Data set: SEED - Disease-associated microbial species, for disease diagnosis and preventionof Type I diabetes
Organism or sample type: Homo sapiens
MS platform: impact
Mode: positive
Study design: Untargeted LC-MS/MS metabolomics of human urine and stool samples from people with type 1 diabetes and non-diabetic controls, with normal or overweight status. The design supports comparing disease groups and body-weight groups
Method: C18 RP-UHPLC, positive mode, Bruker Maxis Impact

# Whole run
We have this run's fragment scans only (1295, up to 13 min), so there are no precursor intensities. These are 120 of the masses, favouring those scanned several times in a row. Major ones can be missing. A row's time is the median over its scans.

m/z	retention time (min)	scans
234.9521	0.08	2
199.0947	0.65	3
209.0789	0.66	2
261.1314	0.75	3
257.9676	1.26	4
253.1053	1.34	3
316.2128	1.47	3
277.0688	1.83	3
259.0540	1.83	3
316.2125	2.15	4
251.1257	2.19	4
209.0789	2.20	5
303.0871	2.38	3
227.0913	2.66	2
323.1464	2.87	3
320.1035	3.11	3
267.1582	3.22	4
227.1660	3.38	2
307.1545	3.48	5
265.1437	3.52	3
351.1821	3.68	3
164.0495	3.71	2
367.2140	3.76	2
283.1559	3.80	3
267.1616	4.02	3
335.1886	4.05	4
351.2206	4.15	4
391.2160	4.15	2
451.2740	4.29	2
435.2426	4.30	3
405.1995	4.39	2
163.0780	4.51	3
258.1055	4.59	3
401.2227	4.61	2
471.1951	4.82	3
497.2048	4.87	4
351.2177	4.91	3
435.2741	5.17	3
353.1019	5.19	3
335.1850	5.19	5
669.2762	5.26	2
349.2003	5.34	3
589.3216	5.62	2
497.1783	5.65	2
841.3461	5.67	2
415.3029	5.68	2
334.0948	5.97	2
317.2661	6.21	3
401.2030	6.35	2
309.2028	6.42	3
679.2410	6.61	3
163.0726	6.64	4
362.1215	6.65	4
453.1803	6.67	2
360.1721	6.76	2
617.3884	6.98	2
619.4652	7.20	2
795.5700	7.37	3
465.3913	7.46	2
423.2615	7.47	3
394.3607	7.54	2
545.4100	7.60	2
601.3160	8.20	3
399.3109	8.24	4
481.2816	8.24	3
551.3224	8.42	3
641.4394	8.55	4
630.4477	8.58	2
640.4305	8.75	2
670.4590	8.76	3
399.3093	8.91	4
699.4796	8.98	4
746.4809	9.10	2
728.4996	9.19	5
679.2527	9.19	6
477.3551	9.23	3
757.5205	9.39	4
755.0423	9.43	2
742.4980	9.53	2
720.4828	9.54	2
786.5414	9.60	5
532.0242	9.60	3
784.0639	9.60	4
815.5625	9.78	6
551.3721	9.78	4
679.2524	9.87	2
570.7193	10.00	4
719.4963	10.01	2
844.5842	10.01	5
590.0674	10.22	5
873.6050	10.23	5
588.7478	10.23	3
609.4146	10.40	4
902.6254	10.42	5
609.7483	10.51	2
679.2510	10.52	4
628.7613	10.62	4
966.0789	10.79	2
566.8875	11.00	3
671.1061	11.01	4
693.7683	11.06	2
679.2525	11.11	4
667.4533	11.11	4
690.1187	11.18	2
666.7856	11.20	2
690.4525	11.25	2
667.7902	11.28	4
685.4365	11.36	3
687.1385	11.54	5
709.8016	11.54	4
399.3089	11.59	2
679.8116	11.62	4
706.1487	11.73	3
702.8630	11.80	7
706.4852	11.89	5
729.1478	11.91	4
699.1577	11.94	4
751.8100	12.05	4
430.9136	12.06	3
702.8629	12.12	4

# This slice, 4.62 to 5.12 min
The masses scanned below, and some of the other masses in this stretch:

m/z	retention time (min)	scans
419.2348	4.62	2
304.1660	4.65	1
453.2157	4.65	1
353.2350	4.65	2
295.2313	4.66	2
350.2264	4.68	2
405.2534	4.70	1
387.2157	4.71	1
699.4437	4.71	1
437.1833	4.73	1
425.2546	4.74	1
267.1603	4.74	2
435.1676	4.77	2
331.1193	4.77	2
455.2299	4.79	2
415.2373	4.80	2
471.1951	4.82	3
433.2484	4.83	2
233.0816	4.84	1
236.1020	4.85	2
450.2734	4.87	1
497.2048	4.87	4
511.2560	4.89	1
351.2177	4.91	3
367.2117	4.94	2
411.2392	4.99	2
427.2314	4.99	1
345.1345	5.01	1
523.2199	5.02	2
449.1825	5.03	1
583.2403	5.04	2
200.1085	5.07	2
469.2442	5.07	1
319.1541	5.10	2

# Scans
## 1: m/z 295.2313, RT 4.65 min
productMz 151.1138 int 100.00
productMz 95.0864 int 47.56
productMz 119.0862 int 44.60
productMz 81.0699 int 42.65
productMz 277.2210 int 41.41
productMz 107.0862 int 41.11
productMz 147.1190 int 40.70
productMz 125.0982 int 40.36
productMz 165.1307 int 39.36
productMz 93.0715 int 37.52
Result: Neutral losses: H2O to 277.2210. By mass alone: 151.1138 C10H15O+, 95.0864 C7H11+, 93.0715 C7H9+. No formula scored well. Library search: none.

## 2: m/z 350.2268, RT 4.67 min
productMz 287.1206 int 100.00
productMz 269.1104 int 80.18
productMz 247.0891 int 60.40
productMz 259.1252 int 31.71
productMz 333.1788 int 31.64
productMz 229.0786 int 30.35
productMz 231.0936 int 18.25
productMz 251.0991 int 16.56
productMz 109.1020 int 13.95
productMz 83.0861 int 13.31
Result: By mass alone: 109.1020 C8H13+, 83.0861 C6H11+. No formula scored well. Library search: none.

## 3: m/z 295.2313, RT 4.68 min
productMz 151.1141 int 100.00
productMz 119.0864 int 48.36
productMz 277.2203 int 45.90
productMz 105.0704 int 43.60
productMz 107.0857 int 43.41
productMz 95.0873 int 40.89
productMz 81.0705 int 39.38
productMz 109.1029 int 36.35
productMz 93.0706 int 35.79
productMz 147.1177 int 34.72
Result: Ion formula C18H31O3+; adduct and structure open. Confidence 0.97.
Peak formulas, by exact mass: 81.0705 C6H9+; 93.0706 C7H9+; 95.0873 C7H11+; 105.0704 C8H9+; 107.0857 C8H11+; 109.1029 C8H13+; 119.0864 C9H11+; 147.1177 C11H15+

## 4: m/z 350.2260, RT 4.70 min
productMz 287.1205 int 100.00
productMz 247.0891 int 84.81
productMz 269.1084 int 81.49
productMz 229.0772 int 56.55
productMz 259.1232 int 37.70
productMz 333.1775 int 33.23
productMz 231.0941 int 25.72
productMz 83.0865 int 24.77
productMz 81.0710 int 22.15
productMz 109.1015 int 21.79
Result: By mass alone: 83.0865 C6H11+, 81.0710 C6H9+. No formula scored well. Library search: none.

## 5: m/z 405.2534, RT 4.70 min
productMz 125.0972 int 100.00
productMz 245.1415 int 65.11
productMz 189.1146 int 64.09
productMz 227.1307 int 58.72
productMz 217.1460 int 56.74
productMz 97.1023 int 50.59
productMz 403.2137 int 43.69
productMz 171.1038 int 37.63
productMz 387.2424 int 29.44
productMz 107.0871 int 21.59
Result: Ion formula probably C20H37O8+.
Peak formulas, by exact mass: 97.1023 C7H13+; 107.0871 C8H11+; 125.0972 C8H13O+; 217.1460 C11H21O4+; 227.1307 C12H19O4+; 245.1415 C12H21O5+; 387.2424 C20H35O7+ (loss of H2O)

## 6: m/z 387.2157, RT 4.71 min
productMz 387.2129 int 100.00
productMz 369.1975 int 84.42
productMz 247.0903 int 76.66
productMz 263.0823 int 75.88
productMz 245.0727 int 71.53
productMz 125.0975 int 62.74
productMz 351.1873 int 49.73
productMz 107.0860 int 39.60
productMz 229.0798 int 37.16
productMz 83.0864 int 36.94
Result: Ion formula probably C21H32NaO5+. This ion alone may not settle the call. Some main peaks are unassigned, so the spectrum may be mixed.

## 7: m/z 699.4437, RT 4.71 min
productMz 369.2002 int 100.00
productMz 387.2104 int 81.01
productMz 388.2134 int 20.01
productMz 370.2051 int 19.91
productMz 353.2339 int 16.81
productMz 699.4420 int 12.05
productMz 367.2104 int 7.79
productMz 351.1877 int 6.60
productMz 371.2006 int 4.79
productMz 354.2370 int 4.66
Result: Formula candidates: C41H64O7P+, score 0.26; C36H63N2O11+, score 0.08. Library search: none.

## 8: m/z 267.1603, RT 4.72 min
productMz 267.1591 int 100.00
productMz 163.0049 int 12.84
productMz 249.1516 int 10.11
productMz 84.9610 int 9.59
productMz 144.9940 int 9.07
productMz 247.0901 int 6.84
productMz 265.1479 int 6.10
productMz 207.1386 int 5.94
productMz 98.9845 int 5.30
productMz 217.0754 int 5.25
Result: Ion formula probably C15H23O4+.

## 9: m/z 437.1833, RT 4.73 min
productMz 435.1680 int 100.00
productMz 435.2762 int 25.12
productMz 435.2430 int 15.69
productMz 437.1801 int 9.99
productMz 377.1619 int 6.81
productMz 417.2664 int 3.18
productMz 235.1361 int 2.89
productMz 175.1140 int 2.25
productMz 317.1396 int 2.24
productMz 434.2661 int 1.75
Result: Ion formula C20H30NaO9+; adduct and structure open. A better scan would help confirm this. Some main peaks are unassigned, so the spectrum may be mixed.

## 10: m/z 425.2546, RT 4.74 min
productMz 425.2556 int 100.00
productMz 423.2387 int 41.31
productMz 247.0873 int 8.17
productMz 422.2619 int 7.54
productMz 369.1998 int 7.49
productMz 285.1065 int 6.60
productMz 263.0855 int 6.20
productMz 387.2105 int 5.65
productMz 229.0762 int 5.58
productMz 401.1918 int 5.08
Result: No formula scored well. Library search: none.

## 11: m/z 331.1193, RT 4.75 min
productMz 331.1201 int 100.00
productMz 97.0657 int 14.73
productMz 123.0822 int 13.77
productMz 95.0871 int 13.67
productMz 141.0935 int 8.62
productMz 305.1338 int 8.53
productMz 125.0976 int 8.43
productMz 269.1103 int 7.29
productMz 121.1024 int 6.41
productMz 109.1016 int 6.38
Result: Ion formula probably C18H19O6+. A better scan would help confirm this.

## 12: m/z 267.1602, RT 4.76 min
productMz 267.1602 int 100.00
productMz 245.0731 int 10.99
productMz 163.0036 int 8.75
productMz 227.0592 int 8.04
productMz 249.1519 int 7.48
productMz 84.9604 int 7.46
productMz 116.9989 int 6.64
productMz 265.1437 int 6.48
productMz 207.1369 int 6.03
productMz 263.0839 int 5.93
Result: Ion formula probably C15H23O4+.

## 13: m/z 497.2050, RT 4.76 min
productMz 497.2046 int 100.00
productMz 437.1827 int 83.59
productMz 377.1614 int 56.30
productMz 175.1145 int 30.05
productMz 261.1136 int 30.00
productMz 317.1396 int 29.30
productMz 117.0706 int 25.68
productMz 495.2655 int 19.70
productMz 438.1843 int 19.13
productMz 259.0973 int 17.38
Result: Likely formula C22H34O11 ([M+Na]+, ion C22H34NaO11+). A better scan would help confirm this. Confidence 0.77.
Peak formulas, by exact mass: 117.0706 C9H9+; 261.1136 C15H17O4+; 317.1396 C16H22NaO5+; 497.2046 C22H34NaO11+ (precursor)

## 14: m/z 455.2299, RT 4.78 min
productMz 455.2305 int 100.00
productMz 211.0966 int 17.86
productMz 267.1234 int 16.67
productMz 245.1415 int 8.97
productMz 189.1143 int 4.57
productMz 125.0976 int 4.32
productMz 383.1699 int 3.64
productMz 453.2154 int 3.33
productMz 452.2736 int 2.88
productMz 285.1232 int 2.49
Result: Ion formula probably C21H36NaO9+.
Peak formulas, by exact mass: 125.0976 C8H13O+; 189.1143 C9H17O4+; 245.1415 C12H21O5+; 455.2305 C21H36NaO9+ (precursor)

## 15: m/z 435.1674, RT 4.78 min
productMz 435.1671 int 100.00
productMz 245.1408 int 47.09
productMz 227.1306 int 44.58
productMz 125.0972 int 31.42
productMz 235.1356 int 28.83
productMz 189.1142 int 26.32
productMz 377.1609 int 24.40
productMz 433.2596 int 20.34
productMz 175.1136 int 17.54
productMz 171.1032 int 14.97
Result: Formula candidates: C22H27O9+, score 0.22; C23H23N4O5+, score 0.14. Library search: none.

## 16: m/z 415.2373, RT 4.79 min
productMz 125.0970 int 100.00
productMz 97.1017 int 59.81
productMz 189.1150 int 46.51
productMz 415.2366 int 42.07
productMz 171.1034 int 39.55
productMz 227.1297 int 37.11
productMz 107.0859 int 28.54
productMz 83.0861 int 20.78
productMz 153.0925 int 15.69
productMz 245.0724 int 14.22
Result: Ion formula probably C21H35O8+. Confidence 0.67.
Peak formulas, by exact mass: 83.0861 C6H11+; 97.1017 C7H13+; 107.0859 C8H11+; 125.0970 C8H13O+; 153.0925 C9H13O2+; 171.1034 C9H15O3+; 227.1297 C12H19O4+; 415.2366 C21H35O8+ (precursor)

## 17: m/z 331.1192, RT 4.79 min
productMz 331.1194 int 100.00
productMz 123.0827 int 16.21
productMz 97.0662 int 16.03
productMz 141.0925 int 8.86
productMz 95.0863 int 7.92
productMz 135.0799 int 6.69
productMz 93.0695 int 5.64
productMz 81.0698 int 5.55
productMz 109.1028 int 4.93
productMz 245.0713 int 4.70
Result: Ion formula probably C18H19O6+. A better scan would help confirm this. Confidence 0.79.
Peak formulas, by exact mass: 81.0698 C6H9+; 93.0695 C7H9+; 95.0863 C7H11+; 97.0662 C6H9O+; 109.1028 C8H13+; 135.0799 C9H11O+; 141.0925 C8H13O2+; 331.1194 C18H19O6+ (precursor)

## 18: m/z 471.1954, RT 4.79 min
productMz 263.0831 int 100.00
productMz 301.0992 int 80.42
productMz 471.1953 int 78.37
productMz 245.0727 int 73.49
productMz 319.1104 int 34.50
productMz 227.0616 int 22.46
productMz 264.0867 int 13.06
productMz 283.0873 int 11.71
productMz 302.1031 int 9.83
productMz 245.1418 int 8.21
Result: Formula candidates: C25H31N2O5S+, score 0.18. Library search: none.

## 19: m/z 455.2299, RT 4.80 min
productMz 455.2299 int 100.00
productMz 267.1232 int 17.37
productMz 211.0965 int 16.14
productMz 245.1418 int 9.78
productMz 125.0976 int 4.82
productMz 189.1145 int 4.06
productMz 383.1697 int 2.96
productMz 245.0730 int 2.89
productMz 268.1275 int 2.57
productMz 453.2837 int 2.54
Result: Ion formula probably C21H36NaO9+.
Peak formulas, by exact mass: 125.0976 C8H13O+; 189.1145 C9H17O4+; 455.2299 C21H36NaO9+ (precursor)

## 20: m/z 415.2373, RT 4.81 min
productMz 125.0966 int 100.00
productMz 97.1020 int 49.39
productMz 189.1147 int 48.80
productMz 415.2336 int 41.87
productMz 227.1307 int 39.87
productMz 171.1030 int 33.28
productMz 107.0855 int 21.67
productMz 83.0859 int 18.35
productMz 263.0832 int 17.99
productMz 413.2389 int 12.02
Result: Ion formula probably C21H35O8+. Confidence 0.67.
Peak formulas, by exact mass: 83.0859 C6H11+; 97.1020 C7H13+; 107.0855 C8H11+; 125.0966 C8H13O+; 171.1030 C9H15O3+; 227.1307 C12H19O4+; 415.2336 C21H35O8+ (precursor)

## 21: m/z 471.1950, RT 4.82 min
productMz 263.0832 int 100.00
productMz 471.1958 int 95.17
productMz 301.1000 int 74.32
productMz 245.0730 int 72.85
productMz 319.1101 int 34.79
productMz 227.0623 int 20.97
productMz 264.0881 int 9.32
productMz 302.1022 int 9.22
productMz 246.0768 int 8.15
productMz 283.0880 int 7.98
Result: Formula candidates: C25H31N2O5S+, score 0.08. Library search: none.

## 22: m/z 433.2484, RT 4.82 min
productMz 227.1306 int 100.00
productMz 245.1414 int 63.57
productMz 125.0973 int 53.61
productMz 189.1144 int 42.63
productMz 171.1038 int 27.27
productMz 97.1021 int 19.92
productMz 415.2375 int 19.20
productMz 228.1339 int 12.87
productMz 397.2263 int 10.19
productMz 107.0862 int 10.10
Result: Ion formula probably C21H37O9+.
Peak formulas, by exact mass: 97.1021 C7H13+; 107.0862 C8H11+; 125.0973 C8H13O+; 171.1038 C9H15O3+; 189.1144 C9H17O4+; 227.1306 C12H19O4+; 245.1414 C12H21O5+; 397.2263 C21H33O7+ (loss of 2 H2O); 415.2375 C21H35O8+ (loss of H2O)

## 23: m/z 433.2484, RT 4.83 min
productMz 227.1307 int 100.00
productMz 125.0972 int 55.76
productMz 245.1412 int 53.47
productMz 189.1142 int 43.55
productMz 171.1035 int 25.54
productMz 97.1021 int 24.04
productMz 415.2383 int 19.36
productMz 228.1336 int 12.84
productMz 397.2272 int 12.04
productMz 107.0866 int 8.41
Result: Ion formula probably C21H37O9+.
Peak formulas, by exact mass: 97.1021 C7H13+; 107.0866 C8H11+; 125.0972 C8H13O+; 171.1035 C9H15O3+; 189.1142 C9H17O4+; 227.1307 C12H19O4+; 245.1412 C12H21O5+; 397.2272 C21H33O7+ (loss of 2 H2O)

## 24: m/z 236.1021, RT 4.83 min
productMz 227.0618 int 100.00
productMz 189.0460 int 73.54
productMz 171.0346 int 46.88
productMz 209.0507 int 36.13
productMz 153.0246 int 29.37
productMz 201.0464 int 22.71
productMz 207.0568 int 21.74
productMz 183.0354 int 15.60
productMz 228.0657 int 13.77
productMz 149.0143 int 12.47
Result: No formula scored well. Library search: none.

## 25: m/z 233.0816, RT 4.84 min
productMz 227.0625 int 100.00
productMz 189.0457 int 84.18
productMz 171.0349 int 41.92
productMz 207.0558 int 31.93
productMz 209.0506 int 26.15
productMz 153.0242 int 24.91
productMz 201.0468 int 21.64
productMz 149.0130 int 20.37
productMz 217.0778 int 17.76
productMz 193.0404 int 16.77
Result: Ion formula probably C11H14NaO4+. This ion alone may not settle the call. Some main peaks are unassigned, so the spectrum may be mixed.

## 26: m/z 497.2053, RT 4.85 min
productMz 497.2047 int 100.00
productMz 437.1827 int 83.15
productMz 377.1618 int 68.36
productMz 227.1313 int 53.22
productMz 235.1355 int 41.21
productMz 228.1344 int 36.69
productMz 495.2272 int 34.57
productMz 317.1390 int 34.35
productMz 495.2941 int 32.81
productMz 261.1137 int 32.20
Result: Likely formula C22H34O11 ([M+Na]+, ion C22H34NaO11+). A better scan would help confirm this. Confidence 0.81.
Peak formulas, by exact mass: 235.1355 C14H19O3+; 261.1137 C15H17O4+; 317.1390 C16H22NaO5+; 497.2047 C22H34NaO11+ (precursor)

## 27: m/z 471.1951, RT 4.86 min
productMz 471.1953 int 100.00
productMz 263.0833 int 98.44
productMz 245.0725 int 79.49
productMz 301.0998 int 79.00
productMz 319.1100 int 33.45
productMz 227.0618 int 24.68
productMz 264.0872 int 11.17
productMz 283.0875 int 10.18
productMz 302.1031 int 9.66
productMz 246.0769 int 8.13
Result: Formula candidates: C25H31N2O5S+, score 0.21. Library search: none.

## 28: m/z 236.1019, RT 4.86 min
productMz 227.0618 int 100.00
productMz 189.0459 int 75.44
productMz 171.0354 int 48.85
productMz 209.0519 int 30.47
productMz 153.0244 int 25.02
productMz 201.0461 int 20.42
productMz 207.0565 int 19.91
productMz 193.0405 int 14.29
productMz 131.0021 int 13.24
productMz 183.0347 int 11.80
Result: No formula scored well. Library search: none.

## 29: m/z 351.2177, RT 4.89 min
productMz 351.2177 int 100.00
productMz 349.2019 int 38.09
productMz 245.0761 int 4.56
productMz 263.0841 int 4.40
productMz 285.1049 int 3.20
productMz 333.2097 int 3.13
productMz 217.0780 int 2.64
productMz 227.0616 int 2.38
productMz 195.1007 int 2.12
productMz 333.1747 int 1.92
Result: Ion formula probably C20H31O5+.

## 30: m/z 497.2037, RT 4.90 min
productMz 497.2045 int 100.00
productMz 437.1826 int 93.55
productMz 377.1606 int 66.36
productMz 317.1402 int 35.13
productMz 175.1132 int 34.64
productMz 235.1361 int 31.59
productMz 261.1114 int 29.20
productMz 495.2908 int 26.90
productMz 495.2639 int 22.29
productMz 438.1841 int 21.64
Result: Likely formula C22H34O11 ([M+Na]+, ion C22H34NaO11+). A better scan would help confirm this. Confidence 0.92.
Peak formulas, by exact mass: 175.1132 C12H15O+; 497.2045 C22H34NaO11+ (precursor)

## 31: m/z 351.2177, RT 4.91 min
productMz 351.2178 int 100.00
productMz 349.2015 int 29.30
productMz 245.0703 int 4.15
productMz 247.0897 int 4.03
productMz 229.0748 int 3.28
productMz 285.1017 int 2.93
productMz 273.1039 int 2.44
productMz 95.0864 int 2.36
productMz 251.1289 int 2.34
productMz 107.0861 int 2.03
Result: Ion formula probably C20H31O5+. A better scan would help confirm this.

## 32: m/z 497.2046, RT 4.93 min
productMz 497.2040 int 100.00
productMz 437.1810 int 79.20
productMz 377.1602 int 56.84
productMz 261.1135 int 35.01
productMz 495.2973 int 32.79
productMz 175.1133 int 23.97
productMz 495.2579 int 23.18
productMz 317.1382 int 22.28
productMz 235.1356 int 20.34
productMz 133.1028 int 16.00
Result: Likely formula C22H34O11 ([M+Na]+, ion C22H34NaO11+). Confidence 0.89.
Peak formulas, by exact mass: 133.1028 C10H13+; 175.1133 C12H15O+; 235.1356 C14H19O3+; 261.1135 C15H17O4+; 317.1382 C16H22NaO5+; 497.2040 C22H34NaO11+ (precursor)

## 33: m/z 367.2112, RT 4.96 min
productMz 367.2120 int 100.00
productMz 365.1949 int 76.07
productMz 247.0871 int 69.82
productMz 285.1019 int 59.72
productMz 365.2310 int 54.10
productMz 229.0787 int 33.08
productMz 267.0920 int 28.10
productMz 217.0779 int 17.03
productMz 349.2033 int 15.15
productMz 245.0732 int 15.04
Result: Neutral losses: H2O to 349.2033. No formula scored well. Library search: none.

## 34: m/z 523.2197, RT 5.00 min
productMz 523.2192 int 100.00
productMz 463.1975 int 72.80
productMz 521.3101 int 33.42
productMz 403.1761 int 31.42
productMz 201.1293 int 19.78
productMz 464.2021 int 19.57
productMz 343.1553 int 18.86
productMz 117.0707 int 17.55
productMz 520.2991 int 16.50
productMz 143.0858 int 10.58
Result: Likely formula C24H36O11 ([M+Na]+, ion C24H36NaO11+). A better scan would help confirm this. Confidence 0.85.
Peak formulas, by exact mass: 117.0707 C9H9+; 143.0858 C11H11+; 201.1293 C14H17O+; 343.1553 C18H24NaO5+; 523.2192 C24H36NaO11+ (precursor)

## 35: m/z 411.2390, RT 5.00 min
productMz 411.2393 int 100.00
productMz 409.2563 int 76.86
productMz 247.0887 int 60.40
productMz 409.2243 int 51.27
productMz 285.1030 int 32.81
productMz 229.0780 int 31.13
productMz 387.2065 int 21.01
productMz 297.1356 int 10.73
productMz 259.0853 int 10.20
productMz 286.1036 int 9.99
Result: No formula scored well. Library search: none.

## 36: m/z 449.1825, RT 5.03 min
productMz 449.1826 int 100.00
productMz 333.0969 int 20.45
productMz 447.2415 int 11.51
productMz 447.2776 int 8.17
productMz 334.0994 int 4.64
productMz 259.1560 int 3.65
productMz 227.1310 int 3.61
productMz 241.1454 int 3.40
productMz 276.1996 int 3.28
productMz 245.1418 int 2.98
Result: Ion formula probably C21H30NaO9+. Confidence 0.63.
Peak formulas, by exact mass: 241.1454 C13H21O4+; 259.1560 C13H23O5+; 333.0969 C15H18NaO7+; 449.1826 C21H30NaO9+ (precursor)

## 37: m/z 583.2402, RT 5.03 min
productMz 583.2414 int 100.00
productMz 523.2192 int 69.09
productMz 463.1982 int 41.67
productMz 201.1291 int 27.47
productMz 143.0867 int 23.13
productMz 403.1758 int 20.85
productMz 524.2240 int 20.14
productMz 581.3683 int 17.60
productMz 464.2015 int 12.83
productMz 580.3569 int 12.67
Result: Ion formula probably C26H40NaO13+. Confidence 0.58.
Peak formulas, by exact mass: 143.0867 C11H11+; 201.1291 C14H17O+; 403.1758 C20H28NaO7+; 583.2414 C26H40NaO13+ (precursor)

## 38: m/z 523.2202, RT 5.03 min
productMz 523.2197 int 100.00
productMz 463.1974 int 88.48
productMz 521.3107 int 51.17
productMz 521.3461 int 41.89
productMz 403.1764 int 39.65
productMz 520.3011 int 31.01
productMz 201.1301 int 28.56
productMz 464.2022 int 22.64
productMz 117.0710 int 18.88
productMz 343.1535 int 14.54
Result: Likely formula C24H36O11 ([M+Na]+, ion C24H36NaO11+).

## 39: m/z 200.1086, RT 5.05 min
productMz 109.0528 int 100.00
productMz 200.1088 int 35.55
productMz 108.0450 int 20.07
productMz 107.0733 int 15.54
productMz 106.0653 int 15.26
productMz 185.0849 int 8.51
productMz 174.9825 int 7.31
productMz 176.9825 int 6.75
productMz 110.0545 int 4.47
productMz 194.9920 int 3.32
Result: [M+H]+ of C13H13NO; a weak lead is 3-(4-methylanilino)phenol, Cc1ccc(Nc2cccc(O)c2)cc1 or something close to it. Confidence 0.51.
Peak formulas, by exact mass: 106.0653 C7H8N+ (loss of C6H6O); 108.0450 C6H6NO+ (loss of C7H8); 200.1088 C13H14NO+ (precursor)

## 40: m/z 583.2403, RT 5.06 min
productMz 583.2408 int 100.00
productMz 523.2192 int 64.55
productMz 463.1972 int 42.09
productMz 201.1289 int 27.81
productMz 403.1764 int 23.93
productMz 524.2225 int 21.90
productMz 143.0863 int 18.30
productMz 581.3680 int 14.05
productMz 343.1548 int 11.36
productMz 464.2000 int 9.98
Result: Ion formula probably C26H40NaO13+. A better scan would help confirm this. Confidence 0.70.
Peak formulas, by exact mass: 143.0863 C11H11+; 201.1289 C14H17O+; 343.1548 C18H24NaO5+; 403.1764 C20H28NaO7+; 583.2408 C26H40NaO13+ (precursor)

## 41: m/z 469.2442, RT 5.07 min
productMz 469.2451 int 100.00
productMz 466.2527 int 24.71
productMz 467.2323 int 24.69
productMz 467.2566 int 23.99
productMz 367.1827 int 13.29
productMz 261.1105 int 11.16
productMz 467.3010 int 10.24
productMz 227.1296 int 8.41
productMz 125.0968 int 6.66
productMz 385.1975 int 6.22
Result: Ion formula probably C23H34N4NaO5+. The call may need more than this one scan. Confidence 0.59.
Peak formulas, by exact mass: 125.0968 C8H13O+; 469.2451 C23H34N4NaO5+ (precursor)

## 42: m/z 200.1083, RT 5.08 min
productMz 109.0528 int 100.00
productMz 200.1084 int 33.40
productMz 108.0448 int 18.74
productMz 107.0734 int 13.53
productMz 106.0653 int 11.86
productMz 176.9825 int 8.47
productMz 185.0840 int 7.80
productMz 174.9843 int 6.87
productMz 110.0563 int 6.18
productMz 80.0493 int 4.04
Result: [M+H]+ of C13H13NO; a weak lead is 3-(4-methylanilino)phenol, Cc1ccc(Nc2cccc(O)c2)cc1 or something close to it. Confidence 0.51.
Peak formulas, by exact mass: 80.0493 C5H6N+; 106.0653 C7H8N+ (loss of C6H6O); 108.0448 C6H6NO+ (loss of C7H8); 200.1084 C13H14NO+ (precursor)

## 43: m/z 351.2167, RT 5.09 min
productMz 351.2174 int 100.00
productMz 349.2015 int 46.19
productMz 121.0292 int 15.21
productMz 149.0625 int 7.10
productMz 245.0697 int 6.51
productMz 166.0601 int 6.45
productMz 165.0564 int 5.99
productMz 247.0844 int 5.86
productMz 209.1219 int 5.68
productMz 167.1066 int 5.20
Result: Ion formula probably C20H31O5+.

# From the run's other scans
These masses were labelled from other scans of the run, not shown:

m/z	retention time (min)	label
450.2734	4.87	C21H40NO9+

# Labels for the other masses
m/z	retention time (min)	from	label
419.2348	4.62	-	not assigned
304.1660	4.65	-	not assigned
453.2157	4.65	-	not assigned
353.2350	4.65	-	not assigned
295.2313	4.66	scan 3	C18H31O3+
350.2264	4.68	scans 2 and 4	not assigned
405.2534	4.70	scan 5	tentatively C20H37O8+
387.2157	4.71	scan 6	tentatively C21H32NaO5+ (the spectrum may be mixed)
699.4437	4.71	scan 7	not assigned
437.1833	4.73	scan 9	probably C20H30NaO9+ (the spectrum may be mixed)
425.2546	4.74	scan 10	not assigned
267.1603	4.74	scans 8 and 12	tentatively C15H23O4+
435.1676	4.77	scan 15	not assigned
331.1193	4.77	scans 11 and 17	tentatively C18H19O6+
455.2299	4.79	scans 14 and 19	tentatively C21H36NaO9+
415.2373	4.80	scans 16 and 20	tentatively C21H35O8+
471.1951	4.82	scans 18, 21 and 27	not assigned
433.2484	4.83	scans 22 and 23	tentatively C21H37O9+
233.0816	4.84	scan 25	tentatively C11H14NaO4+ (the spectrum may be mixed)
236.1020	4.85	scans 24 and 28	not assigned
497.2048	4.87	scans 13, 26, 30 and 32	probably C22H34O11 [M+Na]+
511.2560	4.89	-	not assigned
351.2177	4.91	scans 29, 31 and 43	tentatively C20H31O5+
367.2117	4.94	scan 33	not assigned
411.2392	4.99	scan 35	not assigned
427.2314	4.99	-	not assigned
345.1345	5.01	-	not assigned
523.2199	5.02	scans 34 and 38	probably C24H36O11 [M+Na]+
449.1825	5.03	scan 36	tentatively C21H30NaO9+
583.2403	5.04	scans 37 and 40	tentatively C26H40NaO13+
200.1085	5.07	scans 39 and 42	tentatively 3-(4-methylanilino)phenol or an isomer, C13H13NO [M+H]+
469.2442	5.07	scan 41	tentatively C23H34N4NaO5+
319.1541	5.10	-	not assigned